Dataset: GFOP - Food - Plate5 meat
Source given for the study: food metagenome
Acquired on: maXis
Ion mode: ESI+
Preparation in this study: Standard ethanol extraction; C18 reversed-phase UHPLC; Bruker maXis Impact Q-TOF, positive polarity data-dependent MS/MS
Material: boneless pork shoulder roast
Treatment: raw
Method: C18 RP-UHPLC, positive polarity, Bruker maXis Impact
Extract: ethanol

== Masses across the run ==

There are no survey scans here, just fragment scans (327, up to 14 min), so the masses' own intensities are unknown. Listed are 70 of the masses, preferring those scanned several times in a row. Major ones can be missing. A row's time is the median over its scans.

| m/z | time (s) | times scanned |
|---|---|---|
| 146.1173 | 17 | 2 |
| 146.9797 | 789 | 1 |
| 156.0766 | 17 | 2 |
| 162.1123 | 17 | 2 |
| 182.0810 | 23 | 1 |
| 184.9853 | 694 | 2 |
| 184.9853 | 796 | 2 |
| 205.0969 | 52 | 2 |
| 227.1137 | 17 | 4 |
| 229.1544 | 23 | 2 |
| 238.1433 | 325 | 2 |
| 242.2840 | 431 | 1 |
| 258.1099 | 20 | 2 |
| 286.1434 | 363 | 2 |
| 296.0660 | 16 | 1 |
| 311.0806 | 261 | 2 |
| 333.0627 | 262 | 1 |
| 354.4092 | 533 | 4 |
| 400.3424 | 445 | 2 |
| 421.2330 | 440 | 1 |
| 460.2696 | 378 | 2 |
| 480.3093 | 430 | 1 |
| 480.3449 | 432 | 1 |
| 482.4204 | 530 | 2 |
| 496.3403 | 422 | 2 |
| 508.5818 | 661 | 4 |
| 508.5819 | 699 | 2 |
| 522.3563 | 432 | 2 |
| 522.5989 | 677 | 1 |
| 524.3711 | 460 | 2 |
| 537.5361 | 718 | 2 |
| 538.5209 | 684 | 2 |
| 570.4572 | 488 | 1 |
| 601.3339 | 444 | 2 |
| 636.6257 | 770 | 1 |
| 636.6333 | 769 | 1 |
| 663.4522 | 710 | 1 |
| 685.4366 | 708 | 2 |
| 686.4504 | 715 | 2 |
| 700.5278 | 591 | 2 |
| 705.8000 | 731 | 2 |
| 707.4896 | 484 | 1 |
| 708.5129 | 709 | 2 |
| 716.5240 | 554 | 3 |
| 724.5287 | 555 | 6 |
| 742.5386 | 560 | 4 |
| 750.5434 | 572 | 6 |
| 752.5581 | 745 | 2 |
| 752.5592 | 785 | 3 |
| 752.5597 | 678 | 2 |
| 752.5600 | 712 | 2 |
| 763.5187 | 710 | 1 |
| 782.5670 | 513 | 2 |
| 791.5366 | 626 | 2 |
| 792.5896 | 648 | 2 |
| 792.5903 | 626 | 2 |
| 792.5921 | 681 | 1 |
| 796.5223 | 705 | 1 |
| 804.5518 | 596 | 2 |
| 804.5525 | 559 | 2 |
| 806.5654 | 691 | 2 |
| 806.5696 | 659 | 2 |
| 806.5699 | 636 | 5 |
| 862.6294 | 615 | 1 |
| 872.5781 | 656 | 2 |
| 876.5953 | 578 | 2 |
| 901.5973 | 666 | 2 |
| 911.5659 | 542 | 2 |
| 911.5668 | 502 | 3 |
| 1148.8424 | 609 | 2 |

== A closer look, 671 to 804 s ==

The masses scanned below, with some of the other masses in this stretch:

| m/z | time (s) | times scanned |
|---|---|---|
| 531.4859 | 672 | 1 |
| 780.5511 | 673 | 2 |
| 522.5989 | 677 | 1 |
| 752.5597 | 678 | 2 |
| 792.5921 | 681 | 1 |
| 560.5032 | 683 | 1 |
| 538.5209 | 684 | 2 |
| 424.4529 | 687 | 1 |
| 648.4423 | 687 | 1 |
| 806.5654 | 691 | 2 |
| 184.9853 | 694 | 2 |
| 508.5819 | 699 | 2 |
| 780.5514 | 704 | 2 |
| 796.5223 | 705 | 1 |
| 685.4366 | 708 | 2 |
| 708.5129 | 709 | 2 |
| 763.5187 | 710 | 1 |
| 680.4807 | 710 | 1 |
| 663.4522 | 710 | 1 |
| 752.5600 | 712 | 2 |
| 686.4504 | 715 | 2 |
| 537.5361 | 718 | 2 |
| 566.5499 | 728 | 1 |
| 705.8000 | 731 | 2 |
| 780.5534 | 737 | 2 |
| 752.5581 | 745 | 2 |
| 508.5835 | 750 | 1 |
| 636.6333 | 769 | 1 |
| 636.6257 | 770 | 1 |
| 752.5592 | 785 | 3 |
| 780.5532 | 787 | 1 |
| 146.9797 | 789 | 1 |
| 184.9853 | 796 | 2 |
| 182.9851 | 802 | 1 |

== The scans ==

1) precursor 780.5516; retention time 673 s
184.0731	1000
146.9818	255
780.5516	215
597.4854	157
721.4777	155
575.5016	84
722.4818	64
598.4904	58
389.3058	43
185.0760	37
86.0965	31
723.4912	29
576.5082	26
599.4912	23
Tentative composition C42H80NNaO8P+. Confidence 0.62. Likely class: Glycerophospholipids.
Peak formulas, by exact mass: 780.5516 = C42H80NNaO8P+ precursor | 721.4777 = C39H71NaO8P+ | 389.3058 = C25H41O3+ | 146.9818 = C2H5NaO4P+

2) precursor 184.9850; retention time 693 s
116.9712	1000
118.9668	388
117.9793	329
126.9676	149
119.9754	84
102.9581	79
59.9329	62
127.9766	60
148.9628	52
Reads as inorganic or metal-containing ion. Confidence 0.80.

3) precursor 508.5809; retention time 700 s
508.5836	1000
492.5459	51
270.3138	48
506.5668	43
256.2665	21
Tentative composition C35H74N+.

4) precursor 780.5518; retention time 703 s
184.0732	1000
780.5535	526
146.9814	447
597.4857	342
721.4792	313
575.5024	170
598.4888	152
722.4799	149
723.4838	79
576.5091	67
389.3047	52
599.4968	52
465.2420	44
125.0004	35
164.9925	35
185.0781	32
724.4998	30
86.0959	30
Tentative composition C42H80NNaO8P+. Confidence 0.62. Likely class: Glycerophospholipids.
Peak formulas, by exact mass: 780.5535 = C42H80NNaO8P+ precursor | 721.4792 = C39H71NaO8P+ | 389.3047 = C25H41O3+ | 146.9814 = C2H5NaO4P+

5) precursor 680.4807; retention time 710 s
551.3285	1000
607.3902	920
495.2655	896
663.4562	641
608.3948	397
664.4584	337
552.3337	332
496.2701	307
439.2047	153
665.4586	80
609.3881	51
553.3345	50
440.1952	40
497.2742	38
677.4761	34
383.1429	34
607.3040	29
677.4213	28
Likely Tris(2,4-di-tert-butylphenyl)phosphate, CC(C)(C)c1ccc(OP(=O)(Oc2ccc(C(C)(C)C)cc2C(C)(C)C)Oc2ccc(C(C)(C)C)cc2C(C)(C)C)c(C(C)(C)C)c1 (C42H63O4P, [M+NH4]+). Confidence 0.80. Likely class: Organic phosphoric acids and derivatives.
Peak formulas, by exact mass: 664.4584 = C42H65O4P+• | 663.4562 = C42H64O4P+ | 607.3902 = C38H56O4P+ | 551.3285 = C34H48O4P+ | 495.2655 = C30H40O4P+ | 439.2047 = C26H32O4P+
Structure candidates for C42H63O4P [M+NH4]+, most likely first: Tris(2,4-di-tert-butylphenyl)phosphate, CC(C)(C)c1ccc(OP(=O)(Oc2ccc(C(C)(C)C)cc2C(C)(C)C)Oc2ccc(C(C)(C)C)cc2C(C)(C)C)c(C(C)(C)C)c1, p=0.80 | something else, p=0.20

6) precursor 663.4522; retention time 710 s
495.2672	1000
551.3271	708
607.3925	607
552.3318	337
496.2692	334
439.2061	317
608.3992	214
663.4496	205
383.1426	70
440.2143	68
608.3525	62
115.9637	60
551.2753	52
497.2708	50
Appears at about the same time as scan 5, and the two masses fit one molecule, C42H63O4P, as [M+NH4]+ there and [M+H]+ here. [M+H]+ of Tris(2,4-di-tert-butylphenyl)phosphate (C42H63O4P); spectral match. CC(C)(C)c1ccc(OP(=O)(Oc2ccc(C(C)(C)C)cc2C(C)(C)C)Oc2ccc(C(C)(C)C)cc2C(C)(C)C)c(C(C)(C)C)c1. Class: Organic phosphoric acids and derivatives.
Peak formulas, by exact mass: 663.4496 = C42H64O4P+ precursor | 608.3992 = C38H57O4P+• | 607.3925 = C38H56O4P+ | 551.3271 = C34H48O4P+ | 495.2672 = C30H40O4P+ | 383.1426 = C22H24O4P+

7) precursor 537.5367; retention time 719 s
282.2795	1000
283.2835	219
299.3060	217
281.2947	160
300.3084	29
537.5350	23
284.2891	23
Tentatively N-[2-(hexadecanoylamino)ethyl]hexadecanamide, CCCCCCCCCCCCCCCC(=O)NCCNC(=O)CCCCCCCCCCCCCCC or a related isomer (C34H68N2O2, [M+H]+). Confidence 0.68. Likely class: Fatty Acyls.
Peak formulas, by exact mass: 537.5350 = C34H69N2O2+ precursor | 299.3060 = C18H39N2O+ | 282.2795 = C18H36NO+ | 281.2947 = C18H37N2+

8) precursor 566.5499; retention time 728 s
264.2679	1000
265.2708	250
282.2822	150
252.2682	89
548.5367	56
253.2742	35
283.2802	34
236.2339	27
Tentatively the lipid Cer 36:1;O2 (C36H71NO3, [M+H]+). Confidence 0.67.
Peak formulas, by exact mass: 548.5367 = C36H70NO2+ | 264.2679 = C18H34N+ | 252.2682 = C17H34N+

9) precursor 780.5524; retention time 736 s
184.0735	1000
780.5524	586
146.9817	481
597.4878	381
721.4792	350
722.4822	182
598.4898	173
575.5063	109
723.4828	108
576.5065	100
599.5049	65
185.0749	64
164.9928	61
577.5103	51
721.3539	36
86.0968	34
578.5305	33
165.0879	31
Tentative composition C42H80NNaO8P+. Confidence 0.62. Likely class: Glycerophospholipids.
Peak formulas, by exact mass: 780.5524 = C42H80NNaO8P+ precursor | 722.4822 = C39H72NaO8P+• | 721.4792 = C39H71NaO8P+ | 599.5049 = C39H67O4+ | 164.9928 = C2H7NaO5P+ | 146.9817 = C2H5NaO4P+

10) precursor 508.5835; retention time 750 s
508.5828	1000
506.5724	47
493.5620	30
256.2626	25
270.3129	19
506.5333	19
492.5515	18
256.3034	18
Reads as inorganic or metal-containing ion. This scan alone may not settle the call. Confidence 0.59.

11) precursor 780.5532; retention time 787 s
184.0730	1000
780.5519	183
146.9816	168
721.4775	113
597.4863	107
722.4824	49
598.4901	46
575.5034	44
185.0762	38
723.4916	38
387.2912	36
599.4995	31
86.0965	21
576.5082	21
Tentative composition C42H80NNaO8P+. Confidence 0.62. Likely class: Glycerophospholipids.
Peak formulas, by exact mass: 780.5519 = C42H80NNaO8P+ precursor | 721.4775 = C39H71NaO8P+ | 146.9816 = C2H5NaO4P+

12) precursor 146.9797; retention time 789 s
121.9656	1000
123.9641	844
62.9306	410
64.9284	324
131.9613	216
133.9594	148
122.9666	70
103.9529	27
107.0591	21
Reads as inorganic or metal-containing ion. Confidence 0.80.

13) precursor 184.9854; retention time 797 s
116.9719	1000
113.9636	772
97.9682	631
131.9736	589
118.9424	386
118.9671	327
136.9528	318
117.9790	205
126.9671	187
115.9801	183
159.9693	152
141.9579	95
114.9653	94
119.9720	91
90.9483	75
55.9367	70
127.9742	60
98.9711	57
Reads as inorganic or metal-containing ion. This scan alone may not settle the call. Confidence 0.78.

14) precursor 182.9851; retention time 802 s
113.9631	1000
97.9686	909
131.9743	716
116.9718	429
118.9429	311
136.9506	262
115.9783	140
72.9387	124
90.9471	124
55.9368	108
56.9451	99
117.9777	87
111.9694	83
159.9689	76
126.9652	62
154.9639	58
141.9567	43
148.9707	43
Reads as inorganic or metal-containing ion. Confidence 0.80.

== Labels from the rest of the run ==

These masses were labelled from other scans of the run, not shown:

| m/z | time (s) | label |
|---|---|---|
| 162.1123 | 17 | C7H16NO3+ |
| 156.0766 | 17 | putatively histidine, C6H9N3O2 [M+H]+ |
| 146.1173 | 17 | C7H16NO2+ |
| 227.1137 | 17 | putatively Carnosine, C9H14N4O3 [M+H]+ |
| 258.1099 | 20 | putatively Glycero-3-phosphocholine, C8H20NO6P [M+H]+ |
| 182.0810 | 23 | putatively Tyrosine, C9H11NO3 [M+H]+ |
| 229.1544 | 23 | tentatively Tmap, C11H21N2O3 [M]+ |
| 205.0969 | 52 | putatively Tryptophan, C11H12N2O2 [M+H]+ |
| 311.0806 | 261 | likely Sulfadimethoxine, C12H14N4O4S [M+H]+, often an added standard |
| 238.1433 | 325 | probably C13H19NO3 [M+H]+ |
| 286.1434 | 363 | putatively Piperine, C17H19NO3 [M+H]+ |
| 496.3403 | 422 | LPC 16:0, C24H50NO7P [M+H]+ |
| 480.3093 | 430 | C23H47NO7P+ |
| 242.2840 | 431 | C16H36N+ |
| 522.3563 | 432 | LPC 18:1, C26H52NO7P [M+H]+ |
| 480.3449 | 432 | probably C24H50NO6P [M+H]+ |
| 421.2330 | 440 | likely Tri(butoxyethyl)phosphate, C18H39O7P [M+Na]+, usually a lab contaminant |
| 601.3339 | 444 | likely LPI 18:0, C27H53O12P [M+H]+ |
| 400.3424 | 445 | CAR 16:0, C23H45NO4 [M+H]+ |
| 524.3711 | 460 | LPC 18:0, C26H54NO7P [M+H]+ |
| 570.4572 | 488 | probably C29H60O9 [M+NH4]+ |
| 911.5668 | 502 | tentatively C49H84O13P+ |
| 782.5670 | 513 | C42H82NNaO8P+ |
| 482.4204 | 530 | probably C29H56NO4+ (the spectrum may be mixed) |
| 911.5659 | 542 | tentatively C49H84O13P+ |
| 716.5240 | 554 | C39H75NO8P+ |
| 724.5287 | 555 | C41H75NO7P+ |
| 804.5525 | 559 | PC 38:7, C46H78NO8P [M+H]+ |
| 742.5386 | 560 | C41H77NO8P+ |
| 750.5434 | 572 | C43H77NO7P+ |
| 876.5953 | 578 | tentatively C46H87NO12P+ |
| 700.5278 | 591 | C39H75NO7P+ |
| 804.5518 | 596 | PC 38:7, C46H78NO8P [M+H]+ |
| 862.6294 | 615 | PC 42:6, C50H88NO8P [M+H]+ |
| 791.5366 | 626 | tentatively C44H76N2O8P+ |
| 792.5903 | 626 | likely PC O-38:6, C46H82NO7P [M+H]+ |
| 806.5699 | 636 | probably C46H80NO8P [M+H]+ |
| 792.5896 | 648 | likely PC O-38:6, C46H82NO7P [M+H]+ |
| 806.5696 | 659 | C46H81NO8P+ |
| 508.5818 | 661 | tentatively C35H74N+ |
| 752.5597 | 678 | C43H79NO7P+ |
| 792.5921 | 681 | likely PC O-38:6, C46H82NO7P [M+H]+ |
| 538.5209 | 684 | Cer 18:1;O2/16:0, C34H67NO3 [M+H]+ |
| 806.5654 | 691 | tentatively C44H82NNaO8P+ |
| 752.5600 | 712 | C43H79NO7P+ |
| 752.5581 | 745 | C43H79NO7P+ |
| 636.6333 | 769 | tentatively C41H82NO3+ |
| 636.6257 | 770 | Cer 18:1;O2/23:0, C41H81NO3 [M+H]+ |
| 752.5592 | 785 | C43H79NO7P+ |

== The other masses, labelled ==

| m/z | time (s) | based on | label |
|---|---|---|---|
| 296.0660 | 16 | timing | probably [M+K]+ of the molecule that gives 258.1099 (putatively Glycero-3-phosphocholine) |
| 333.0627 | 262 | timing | probably [M+Na]+ of the molecule that gives 311.0806 (likely Sulfadimethoxine), often an added standard |
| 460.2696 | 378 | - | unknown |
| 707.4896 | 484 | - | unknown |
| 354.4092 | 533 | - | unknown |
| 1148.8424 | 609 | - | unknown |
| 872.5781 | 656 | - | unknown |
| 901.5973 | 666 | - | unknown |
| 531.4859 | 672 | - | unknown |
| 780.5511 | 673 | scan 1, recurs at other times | tentatively C42H80NNaO8P+ (perhaps background, or a peak's tail) |
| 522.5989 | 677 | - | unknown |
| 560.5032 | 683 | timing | probably [M+Na]+ of the molecule that gives 538.5209 (Cer 18:1;O2/16:0) |
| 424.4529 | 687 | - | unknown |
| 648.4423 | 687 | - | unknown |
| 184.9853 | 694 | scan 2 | probably an inorganic or metal-containing ion |
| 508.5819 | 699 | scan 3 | tentatively C35H74N+ |
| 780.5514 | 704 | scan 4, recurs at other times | tentatively C42H80NNaO8P+ (perhaps background, or a peak's tail) |
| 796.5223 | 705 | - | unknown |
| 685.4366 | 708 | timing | probably [M+Na]+ of the molecule that gives 663.4522 (putatively Tris(2,4-di-tert-butylphenyl)phosphate), usually a lab contaminant |
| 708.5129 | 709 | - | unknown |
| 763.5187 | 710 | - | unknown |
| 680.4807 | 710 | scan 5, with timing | probably [M+NH4]+ of the molecule that gives 663.4522 (putatively Tris(2,4-di-tert-butylphenyl)phosphate), usually a lab contaminant |
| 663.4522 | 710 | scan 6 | putatively Tris(2,4-di-tert-butylphenyl)phosphate, C42H63O4P [M+H]+, usually a lab contaminant |
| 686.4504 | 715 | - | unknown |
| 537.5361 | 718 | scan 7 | tentatively N-[2-(hexadecanoylamino)ethyl]hexadecanamide or an isomer, C34H68N2O2 [M+H]+, usually a lab contaminant |
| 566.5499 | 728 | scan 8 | tentatively Cer 36:1;O2, C36H71NO3 [M+H]+ |
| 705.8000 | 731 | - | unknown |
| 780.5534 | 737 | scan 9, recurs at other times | tentatively C42H80NNaO8P+ (perhaps background, or a peak's tail) |
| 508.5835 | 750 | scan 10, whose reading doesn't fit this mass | unknown |
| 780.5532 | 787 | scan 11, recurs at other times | tentatively C42H80NNaO8P+ (perhaps background, or a peak's tail) |
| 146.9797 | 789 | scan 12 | probably an inorganic or metal-containing ion |
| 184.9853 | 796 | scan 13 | probably an inorganic or metal-containing ion |
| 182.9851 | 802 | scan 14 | probably an inorganic or metal-containing ion |

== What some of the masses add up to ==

- At 20 s, 2 masses probably come from one molecule, putatively Glycero-3-phosphocholine (C8H20NO6P): 258.1099 [M+H]+ and 296.0660 [M+K]+.
- At 261 s, 2 masses probably come from one molecule, likely Sulfadimethoxine (C12H14N4O4S), often an added standard: 311.0806 [M+H]+ and 333.0627 [M+Na]+.
- At 684 s, 2 masses probably come from one molecule, Cer 18:1;O2/16:0 (C34H67NO3): 538.5209 [M+H]+ and 560.5032 [M+Na]+.
- At 710 s, 3 masses probably come from one molecule, putatively Tris(2,4-di-tert-butylphenyl)phosphate (C42H63O4P), usually a lab contaminant: 663.4522 [M+H]+, 685.4366 [M+Na]+ and 680.4807 [M+NH4]+.